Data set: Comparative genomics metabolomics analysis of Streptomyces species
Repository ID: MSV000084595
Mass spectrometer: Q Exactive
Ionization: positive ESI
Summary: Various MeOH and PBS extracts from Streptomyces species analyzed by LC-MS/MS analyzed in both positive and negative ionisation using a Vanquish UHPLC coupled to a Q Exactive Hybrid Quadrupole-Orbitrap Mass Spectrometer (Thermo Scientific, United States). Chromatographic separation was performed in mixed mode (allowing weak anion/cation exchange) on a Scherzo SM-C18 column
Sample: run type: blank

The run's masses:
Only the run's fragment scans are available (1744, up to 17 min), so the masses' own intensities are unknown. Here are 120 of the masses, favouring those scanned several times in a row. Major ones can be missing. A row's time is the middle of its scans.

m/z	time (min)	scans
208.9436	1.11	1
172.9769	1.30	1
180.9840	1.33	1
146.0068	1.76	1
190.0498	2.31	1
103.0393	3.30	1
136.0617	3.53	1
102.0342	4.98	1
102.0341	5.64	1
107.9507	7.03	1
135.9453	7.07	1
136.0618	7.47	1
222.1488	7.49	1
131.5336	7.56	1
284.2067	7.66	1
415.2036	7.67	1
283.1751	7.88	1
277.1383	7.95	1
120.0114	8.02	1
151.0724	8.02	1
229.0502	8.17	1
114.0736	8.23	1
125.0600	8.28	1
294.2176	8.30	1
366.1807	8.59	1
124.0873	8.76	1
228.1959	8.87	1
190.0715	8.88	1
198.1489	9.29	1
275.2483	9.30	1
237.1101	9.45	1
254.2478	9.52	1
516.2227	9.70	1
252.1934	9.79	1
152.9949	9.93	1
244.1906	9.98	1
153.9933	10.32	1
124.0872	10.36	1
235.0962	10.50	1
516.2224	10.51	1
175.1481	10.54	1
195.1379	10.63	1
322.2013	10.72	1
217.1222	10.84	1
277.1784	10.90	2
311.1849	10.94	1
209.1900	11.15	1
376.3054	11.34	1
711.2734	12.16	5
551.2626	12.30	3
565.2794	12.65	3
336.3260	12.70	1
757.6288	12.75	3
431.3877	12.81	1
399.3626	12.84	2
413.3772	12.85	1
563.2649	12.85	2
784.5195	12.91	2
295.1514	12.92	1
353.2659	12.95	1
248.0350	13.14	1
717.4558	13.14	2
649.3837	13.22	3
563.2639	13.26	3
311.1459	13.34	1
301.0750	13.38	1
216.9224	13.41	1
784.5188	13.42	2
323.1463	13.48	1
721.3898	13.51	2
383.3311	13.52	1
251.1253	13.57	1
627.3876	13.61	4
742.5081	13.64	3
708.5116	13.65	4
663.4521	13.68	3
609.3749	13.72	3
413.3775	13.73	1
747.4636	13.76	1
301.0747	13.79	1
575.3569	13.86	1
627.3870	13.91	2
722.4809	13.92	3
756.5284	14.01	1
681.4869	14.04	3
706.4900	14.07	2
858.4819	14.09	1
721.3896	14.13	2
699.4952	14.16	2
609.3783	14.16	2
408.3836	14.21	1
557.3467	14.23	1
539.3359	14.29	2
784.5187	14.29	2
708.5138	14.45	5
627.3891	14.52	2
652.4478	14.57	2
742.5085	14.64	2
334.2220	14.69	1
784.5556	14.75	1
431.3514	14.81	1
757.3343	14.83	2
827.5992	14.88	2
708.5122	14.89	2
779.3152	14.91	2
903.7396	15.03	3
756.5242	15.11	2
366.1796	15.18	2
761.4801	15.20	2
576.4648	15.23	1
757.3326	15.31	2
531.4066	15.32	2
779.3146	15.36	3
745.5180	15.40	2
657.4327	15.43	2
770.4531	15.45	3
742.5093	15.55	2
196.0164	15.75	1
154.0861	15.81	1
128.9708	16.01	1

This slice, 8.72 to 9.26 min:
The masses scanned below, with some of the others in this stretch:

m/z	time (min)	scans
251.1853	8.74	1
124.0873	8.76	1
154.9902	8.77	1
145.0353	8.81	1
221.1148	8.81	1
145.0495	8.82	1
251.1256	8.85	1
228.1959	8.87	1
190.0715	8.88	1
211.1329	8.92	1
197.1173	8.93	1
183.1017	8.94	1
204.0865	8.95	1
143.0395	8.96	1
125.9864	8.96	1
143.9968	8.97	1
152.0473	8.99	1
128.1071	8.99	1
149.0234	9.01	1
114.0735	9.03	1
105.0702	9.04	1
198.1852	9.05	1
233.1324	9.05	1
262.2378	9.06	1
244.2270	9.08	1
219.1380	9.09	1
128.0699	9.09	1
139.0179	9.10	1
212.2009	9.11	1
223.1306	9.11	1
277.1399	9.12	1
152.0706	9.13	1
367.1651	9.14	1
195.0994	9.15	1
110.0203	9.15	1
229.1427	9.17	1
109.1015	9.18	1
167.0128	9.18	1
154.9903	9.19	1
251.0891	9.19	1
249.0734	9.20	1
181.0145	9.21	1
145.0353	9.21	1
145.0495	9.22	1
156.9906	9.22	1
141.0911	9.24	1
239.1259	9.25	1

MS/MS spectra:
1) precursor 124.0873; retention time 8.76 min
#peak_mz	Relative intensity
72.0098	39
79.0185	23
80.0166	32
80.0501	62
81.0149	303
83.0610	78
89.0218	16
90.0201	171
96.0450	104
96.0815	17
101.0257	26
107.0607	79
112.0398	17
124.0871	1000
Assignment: C6H10N3+; most likely C6H9N3 as [M+H]+. No structure assigned.

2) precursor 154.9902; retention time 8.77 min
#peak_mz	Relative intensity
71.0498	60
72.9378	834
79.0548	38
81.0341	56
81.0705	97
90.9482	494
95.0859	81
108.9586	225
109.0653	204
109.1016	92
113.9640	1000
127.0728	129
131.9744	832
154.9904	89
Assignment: Reads as inorganic or metal-containing ion. Confidence 0.80.

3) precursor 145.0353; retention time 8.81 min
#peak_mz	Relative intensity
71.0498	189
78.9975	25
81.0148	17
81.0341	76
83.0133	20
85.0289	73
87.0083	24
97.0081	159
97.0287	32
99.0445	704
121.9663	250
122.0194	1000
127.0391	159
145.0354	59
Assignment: Unknown.

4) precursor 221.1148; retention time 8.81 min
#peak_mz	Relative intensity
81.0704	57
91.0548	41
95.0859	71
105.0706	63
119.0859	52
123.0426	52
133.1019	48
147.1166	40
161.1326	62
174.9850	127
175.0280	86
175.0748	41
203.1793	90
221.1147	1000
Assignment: Ion formula probably C11H18NaO3+. This ion alone may not settle the call. Confidence 0.85.
Assigned peaks: 81.0704: C6H9+; 91.0548: C7H7+; 95.0859: C7H11+; 105.0706: C8H9+; 119.0859: C9H11+; 123.0426: C5H8NaO2+ (loss of C6H10O); 133.1019: C10H13+; 147.1166: C11H15+; 221.1147: C11H18NaO3+ (precursor)

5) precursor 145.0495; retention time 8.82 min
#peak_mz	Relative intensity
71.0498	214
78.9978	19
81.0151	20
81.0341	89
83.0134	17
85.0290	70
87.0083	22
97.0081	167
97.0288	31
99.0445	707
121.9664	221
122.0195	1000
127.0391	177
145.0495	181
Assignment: Ion formula C6H9O4+; adduct and structure open. This scan alone may not settle the call. Some main peaks are unassigned, so the spectrum may be mixed.

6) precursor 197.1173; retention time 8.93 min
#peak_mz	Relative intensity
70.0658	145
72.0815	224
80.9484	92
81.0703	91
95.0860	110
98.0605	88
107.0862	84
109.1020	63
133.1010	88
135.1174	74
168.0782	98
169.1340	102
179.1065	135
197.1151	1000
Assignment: Precursor loses H2O to 179.1065, CH2O2 + H2O to 133.1010. Fragments with one fitting formula: 135.1174 C10H15+, 133.1010 C10H13+, 107.0862 C8H11+, 95.0860 C7H11+, 81.0703 C6H9+.

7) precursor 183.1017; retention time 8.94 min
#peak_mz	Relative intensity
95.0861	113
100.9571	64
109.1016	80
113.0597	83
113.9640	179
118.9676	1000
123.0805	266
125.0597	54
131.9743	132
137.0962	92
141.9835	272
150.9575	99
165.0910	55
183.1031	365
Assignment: Ion formula C10H15O3+; adduct and structure open. Some main peaks are unassigned, so the spectrum may be mixed.

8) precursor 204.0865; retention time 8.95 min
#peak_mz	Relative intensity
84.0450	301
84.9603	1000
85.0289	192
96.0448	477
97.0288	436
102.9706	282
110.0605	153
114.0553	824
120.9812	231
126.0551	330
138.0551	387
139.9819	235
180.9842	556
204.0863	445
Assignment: Ion formula C8H14NO5+; adduct and structure open. Confidence 0.93.
Assigned peaks: 84.0450: C4H6NO+; 85.0289: C4H5O2+; 96.0448: C5H6NO+; 97.0288: C5H5O2+; 110.0605: C6H8NO+ (loss of C2H6O4); 114.0553: C5H8NO2+ (loss of C3H6O3); 126.0551: C6H8NO2+ (loss of C2H6O3); 138.0551: C7H8NO2+; 204.0863: C8H14NO5+ (precursor)

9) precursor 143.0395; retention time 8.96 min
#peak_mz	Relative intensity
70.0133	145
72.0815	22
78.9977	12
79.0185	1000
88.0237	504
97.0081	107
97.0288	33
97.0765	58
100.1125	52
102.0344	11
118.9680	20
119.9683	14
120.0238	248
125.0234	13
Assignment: No confident match or formula.

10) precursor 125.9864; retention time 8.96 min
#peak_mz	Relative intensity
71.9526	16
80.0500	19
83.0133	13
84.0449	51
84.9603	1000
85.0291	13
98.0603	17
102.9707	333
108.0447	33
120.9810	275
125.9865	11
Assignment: Likely calcium adduct ion: CaC3H4NO2+. Confidence 0.65.

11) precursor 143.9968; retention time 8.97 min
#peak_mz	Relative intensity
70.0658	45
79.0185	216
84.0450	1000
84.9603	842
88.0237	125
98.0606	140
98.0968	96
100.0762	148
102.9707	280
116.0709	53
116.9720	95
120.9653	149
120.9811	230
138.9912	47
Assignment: No annotation.

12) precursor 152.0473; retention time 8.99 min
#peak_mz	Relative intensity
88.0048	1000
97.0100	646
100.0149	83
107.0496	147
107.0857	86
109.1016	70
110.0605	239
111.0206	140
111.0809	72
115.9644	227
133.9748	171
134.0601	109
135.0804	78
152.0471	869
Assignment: Fragments with one fitting formula: 107.0496 C7H7O+.

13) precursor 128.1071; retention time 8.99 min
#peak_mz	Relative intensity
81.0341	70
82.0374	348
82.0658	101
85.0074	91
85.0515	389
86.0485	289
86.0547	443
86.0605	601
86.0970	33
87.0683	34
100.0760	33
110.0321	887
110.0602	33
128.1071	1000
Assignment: Ion formula probably C7H14NO+.

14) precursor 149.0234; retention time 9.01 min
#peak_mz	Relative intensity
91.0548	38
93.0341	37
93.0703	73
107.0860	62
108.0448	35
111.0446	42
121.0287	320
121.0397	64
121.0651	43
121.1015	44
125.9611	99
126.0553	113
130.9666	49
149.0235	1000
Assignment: Ion formula C8H5O3+; adduct and structure open.

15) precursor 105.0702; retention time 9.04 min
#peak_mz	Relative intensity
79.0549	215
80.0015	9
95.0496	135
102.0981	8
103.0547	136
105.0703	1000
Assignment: Ion formula C8H9+; adduct and structure open.

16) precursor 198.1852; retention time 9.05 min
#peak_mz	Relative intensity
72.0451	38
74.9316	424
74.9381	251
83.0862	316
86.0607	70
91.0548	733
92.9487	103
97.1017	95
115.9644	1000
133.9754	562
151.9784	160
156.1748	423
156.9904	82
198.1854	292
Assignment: Ion formula C12H24NO+; adduct and structure open. This scan alone may not settle the call. Some main peaks are unassigned, so the spectrum may be mixed.

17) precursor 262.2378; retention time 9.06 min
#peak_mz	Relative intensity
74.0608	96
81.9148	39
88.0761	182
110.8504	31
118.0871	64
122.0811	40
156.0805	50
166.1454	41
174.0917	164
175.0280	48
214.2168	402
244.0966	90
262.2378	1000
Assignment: C14H32NO3+; most likely C14H31NO3 as [M+H]+. No structure assigned. Confidence 0.79.
Assigned peaks: 74.0608: C3H8NO+; 88.0761: C4H10NO+; 118.0871: C5H12NO2+; 122.0811: C4H12NO3+; 214.2168: C13H28NO+ (loss of CH4O2); 262.2378: C14H32NO3+ (precursor)

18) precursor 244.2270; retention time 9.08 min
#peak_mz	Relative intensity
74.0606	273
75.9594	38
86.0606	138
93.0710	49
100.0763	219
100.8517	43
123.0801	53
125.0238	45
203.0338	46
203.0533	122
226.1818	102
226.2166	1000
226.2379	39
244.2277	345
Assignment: C14H30NO2+; most likely C14H29NO2 as [M+H]+. No structure assigned. Confidence 0.90.
Assigned peaks: 74.0606: C3H8NO+; 86.0606: C4H8NO+; 93.0710: C7H9+; 100.0763: C5H10NO+; 123.0801: C8H11O+; 226.2166: C14H28NO+ (loss of H2O); 244.2277: C14H30NO2+ (precursor)

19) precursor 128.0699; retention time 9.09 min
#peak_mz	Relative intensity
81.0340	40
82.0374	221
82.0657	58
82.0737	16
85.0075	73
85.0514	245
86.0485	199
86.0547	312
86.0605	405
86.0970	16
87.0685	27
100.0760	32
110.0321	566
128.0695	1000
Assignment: Precursor loses C2H2O to 86.0605, CH2O2 to 82.0657. Fragments with one fitting formula: 100.0760 C5H10NO+, 86.0605 C4H8NO+, 82.0657 C5H8N+, 81.0340 C5H5O+.

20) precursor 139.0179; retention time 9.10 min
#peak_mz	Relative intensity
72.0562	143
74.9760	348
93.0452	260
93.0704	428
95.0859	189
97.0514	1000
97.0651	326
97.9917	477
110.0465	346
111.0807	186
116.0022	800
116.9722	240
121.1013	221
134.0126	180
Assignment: No confident match or formula.

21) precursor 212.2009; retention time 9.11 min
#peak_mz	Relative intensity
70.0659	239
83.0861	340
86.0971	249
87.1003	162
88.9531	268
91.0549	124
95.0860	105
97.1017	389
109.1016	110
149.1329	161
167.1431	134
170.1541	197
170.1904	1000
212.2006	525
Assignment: C13H26NO+; most likely C13H25NO as [M+H]+. No structure assigned. Confidence 0.81.
Assigned peaks: 70.0659: C4H8N+; 83.0861: C6H11+; 86.0971: C5H12N+; 91.0549: C7H7+; 95.0860: C7H11+; 97.1017: C7H13+; 109.1016: C8H13+; 149.1329: C11H17+; 167.1431: C11H19O+ (loss of C2H7N); 170.1541: C10H20NO+ (loss of C3H6); 170.1904: C11H24N+ (loss of C2H2O); 212.2006: C13H26NO+ (precursor)
Possible structures for C13H25NO [M+H]+ (probability): 15% N-undec-10-enylacetamide, C=CCCCCCCCCCNC(C)=O; 85% none of these

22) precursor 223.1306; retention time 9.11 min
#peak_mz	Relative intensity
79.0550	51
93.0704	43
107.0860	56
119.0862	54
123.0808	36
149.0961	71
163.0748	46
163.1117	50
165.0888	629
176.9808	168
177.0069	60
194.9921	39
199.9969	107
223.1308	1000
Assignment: Tentative formulas, best first: C11H20NaO3+ 0.08. Fragments with one fitting formula: 149.0961 C10H13O+.

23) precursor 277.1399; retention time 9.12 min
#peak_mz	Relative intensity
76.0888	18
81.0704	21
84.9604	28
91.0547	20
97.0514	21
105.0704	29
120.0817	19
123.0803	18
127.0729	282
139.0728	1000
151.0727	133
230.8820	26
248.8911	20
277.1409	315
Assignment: Possibly a dimer of the ion at 139.0728.

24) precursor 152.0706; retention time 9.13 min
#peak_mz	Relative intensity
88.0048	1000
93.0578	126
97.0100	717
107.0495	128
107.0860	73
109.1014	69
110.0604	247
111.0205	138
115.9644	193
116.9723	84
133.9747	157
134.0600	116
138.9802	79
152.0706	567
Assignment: Ion formula C8H10NO2+; adduct and structure open. Some main peaks are unassigned, so the spectrum may be mixed.

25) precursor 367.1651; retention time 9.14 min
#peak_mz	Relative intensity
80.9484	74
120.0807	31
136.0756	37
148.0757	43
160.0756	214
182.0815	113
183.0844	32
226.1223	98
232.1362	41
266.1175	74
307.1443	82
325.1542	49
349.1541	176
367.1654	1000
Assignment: C21H23N2O4+; most likely C21H22N2O4 as [M+H]+. No structure assigned. Confidence 0.90.
Assigned peaks: 120.0807: C8H10N+; 136.0756: C8H10NO+; 148.0757: C9H10NO+; 160.0756: C10H10NO+; 182.0815: C9H12NO3+; 226.1223: C15H16NO+; 266.1175: C17H16NO2+; 307.1443: C19H19N2O2+ (loss of C2H4O2); 367.1654: C21H23N2O4+ (precursor)
Possible structures for C21H22N2O4 [M+H]+ (probability): 23% Speradine a, CC(=O)C1=C(O)C2C3C4C(=O)N(C)c5cccc(c54)CC3C(C)(C)N2C1=O; 77% none of these

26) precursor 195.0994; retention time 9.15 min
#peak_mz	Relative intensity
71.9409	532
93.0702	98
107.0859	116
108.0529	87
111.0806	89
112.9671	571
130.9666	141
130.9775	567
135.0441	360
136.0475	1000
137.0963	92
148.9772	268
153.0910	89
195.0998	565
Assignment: Ion formula probably C9H16NaO3+. This spectrum alone may not be enough to confirm it. Some main peaks are unassigned, so the spectrum may be mixed.

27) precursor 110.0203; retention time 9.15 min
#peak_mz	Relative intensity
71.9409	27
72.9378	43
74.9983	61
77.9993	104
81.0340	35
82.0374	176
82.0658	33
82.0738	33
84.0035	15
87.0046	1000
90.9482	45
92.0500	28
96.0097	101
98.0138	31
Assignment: Reads as inorganic or metal-containing ion. This scan alone may not settle the call. Confidence 0.90.

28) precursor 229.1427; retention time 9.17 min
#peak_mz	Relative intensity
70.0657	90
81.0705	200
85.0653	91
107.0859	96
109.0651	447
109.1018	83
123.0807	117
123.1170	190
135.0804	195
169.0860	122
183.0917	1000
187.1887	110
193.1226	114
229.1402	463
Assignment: Ion formula probably C12H21O4+. This scan alone may not settle the call. Confidence 0.79.
Assigned peaks: 81.0705: C6H9+; 85.0653: C5H9O+; 107.0859: C8H11+; 109.0651: C7H9O+; 109.1018: C8H13+; 123.0807: C8H11O+; 123.1170: C9H15+; 135.0804: C9H11O+; 169.0860: C9H13O3+ (loss of C3H8O); 193.1226: C12H17O2+ (loss of 2 H2O)

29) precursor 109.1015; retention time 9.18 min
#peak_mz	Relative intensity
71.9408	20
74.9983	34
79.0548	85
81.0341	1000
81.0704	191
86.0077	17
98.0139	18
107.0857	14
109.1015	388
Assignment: Ion formula C8H13+; adduct and structure open. Some main peaks are unassigned, so the spectrum may be mixed.

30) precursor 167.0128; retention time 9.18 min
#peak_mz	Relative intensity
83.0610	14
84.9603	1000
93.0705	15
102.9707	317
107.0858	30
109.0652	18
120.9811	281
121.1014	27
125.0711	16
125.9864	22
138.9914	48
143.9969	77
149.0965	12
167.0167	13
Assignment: Reads as inorganic or metal-containing ion. Confidence 0.80.

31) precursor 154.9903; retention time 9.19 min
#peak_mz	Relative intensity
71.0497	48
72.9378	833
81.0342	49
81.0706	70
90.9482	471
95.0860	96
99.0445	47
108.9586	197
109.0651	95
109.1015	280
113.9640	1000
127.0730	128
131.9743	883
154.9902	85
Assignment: Reads as inorganic or metal-containing ion. Confidence 0.80.

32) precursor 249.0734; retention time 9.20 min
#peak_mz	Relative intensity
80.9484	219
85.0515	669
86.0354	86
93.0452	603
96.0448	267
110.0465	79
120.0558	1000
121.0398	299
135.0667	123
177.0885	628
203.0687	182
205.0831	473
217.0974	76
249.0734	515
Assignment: Ion formula probably C11H14NaO5+. This ion alone may not settle the call.

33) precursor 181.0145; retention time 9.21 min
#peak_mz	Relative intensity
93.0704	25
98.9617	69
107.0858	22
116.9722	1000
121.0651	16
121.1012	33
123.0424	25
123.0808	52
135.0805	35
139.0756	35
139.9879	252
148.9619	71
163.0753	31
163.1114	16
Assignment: Reads as inorganic or metal-containing ion. Confidence 0.80.

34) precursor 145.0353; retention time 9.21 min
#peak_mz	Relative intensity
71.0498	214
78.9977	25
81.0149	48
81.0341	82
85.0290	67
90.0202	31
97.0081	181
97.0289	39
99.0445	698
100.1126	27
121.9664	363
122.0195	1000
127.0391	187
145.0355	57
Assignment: Unassigned.

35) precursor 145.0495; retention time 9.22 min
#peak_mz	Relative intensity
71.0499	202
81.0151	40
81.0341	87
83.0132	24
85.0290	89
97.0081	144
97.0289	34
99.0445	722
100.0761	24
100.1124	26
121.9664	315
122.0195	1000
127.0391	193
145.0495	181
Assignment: Ion formula C6H9O4+; adduct and structure open. This scan alone may not settle the call. Some main peaks are unassigned, so the spectrum may be mixed.

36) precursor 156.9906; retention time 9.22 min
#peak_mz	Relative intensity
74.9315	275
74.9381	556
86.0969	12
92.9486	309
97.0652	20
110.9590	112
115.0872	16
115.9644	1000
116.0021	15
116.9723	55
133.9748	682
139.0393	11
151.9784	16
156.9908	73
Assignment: Reads as inorganic or metal-containing ion. Confidence 0.80.

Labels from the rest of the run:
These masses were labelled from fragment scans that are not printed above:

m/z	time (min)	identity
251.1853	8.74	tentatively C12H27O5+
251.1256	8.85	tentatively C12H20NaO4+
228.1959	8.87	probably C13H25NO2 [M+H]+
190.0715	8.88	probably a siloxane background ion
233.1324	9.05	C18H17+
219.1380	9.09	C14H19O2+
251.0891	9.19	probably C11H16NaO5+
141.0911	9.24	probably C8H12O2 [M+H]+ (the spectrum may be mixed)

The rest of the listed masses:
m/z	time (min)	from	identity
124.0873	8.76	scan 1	probably C6H9N3 [M+H]+
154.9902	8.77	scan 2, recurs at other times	probably an inorganic or metal-containing ion (perhaps background, or a peak's tail)
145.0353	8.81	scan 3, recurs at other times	unknown (perhaps background, or a peak's tail)
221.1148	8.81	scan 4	tentatively C11H18NaO3+
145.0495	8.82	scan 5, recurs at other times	probably C6H9O4+ (the spectrum may be mixed) (perhaps background, or a peak's tail)
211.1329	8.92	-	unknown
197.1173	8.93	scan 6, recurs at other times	unknown (perhaps background, or a peak's tail)
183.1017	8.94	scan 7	probably C10H15O3+ (the spectrum may be mixed)
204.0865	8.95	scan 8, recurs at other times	C8H14NO5+ (perhaps background, or a peak's tail)
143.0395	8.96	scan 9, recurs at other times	unknown (perhaps background, or a peak's tail)
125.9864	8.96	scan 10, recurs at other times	probably a calcium adduct ion (perhaps background, or a peak's tail)
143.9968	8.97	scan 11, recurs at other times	unknown (perhaps background, or a peak's tail)
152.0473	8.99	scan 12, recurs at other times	unknown (perhaps background, or a peak's tail)
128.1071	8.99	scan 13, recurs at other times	tentatively C7H14NO+ (perhaps background, or a peak's tail)
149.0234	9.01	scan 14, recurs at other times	probably C8H5O3+ (perhaps background, or a peak's tail)
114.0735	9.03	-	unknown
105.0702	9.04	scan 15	probably C8H9+
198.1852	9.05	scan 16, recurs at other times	probably C12H24NO+ (the spectrum may be mixed) (perhaps background, or a peak's tail)
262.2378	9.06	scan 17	probably C14H31NO3 [M+H]+
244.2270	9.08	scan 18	probably C14H29NO2 [M+H]+
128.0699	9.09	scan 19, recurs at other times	unknown (perhaps background, or a peak's tail)
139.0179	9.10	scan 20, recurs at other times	unknown (perhaps background, or a peak's tail)
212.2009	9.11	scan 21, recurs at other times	probably C13H25NO [M+H]+ (perhaps background, or a peak's tail)
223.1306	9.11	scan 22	unknown
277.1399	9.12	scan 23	unknown
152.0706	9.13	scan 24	probably C8H10NO2+ (the spectrum may be mixed)
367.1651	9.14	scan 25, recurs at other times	probably C21H22N2O4 [M+H]+ (perhaps background, or a peak's tail)
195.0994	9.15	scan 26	tentatively C9H16NaO3+ (the spectrum may be mixed)
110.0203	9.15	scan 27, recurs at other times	probably an inorganic or metal-containing ion (perhaps background, or a peak's tail)
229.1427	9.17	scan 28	tentatively C12H21O4+
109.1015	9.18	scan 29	probably C8H13+ (the spectrum may be mixed)
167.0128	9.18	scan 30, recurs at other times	probably an inorganic or metal-containing ion (perhaps background, or a peak's tail)
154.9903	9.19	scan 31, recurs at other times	probably an inorganic or metal-containing ion (perhaps background, or a peak's tail)
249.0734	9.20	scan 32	tentatively C11H14NaO5+
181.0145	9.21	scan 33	probably an inorganic or metal-containing ion
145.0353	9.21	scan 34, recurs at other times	unknown (perhaps background, or a peak's tail)
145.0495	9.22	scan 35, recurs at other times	probably C6H9O4+ (the spectrum may be mixed) (perhaps background, or a peak's tail)
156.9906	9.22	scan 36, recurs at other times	probably an inorganic or metal-containing ion (perhaps background, or a peak's tail)
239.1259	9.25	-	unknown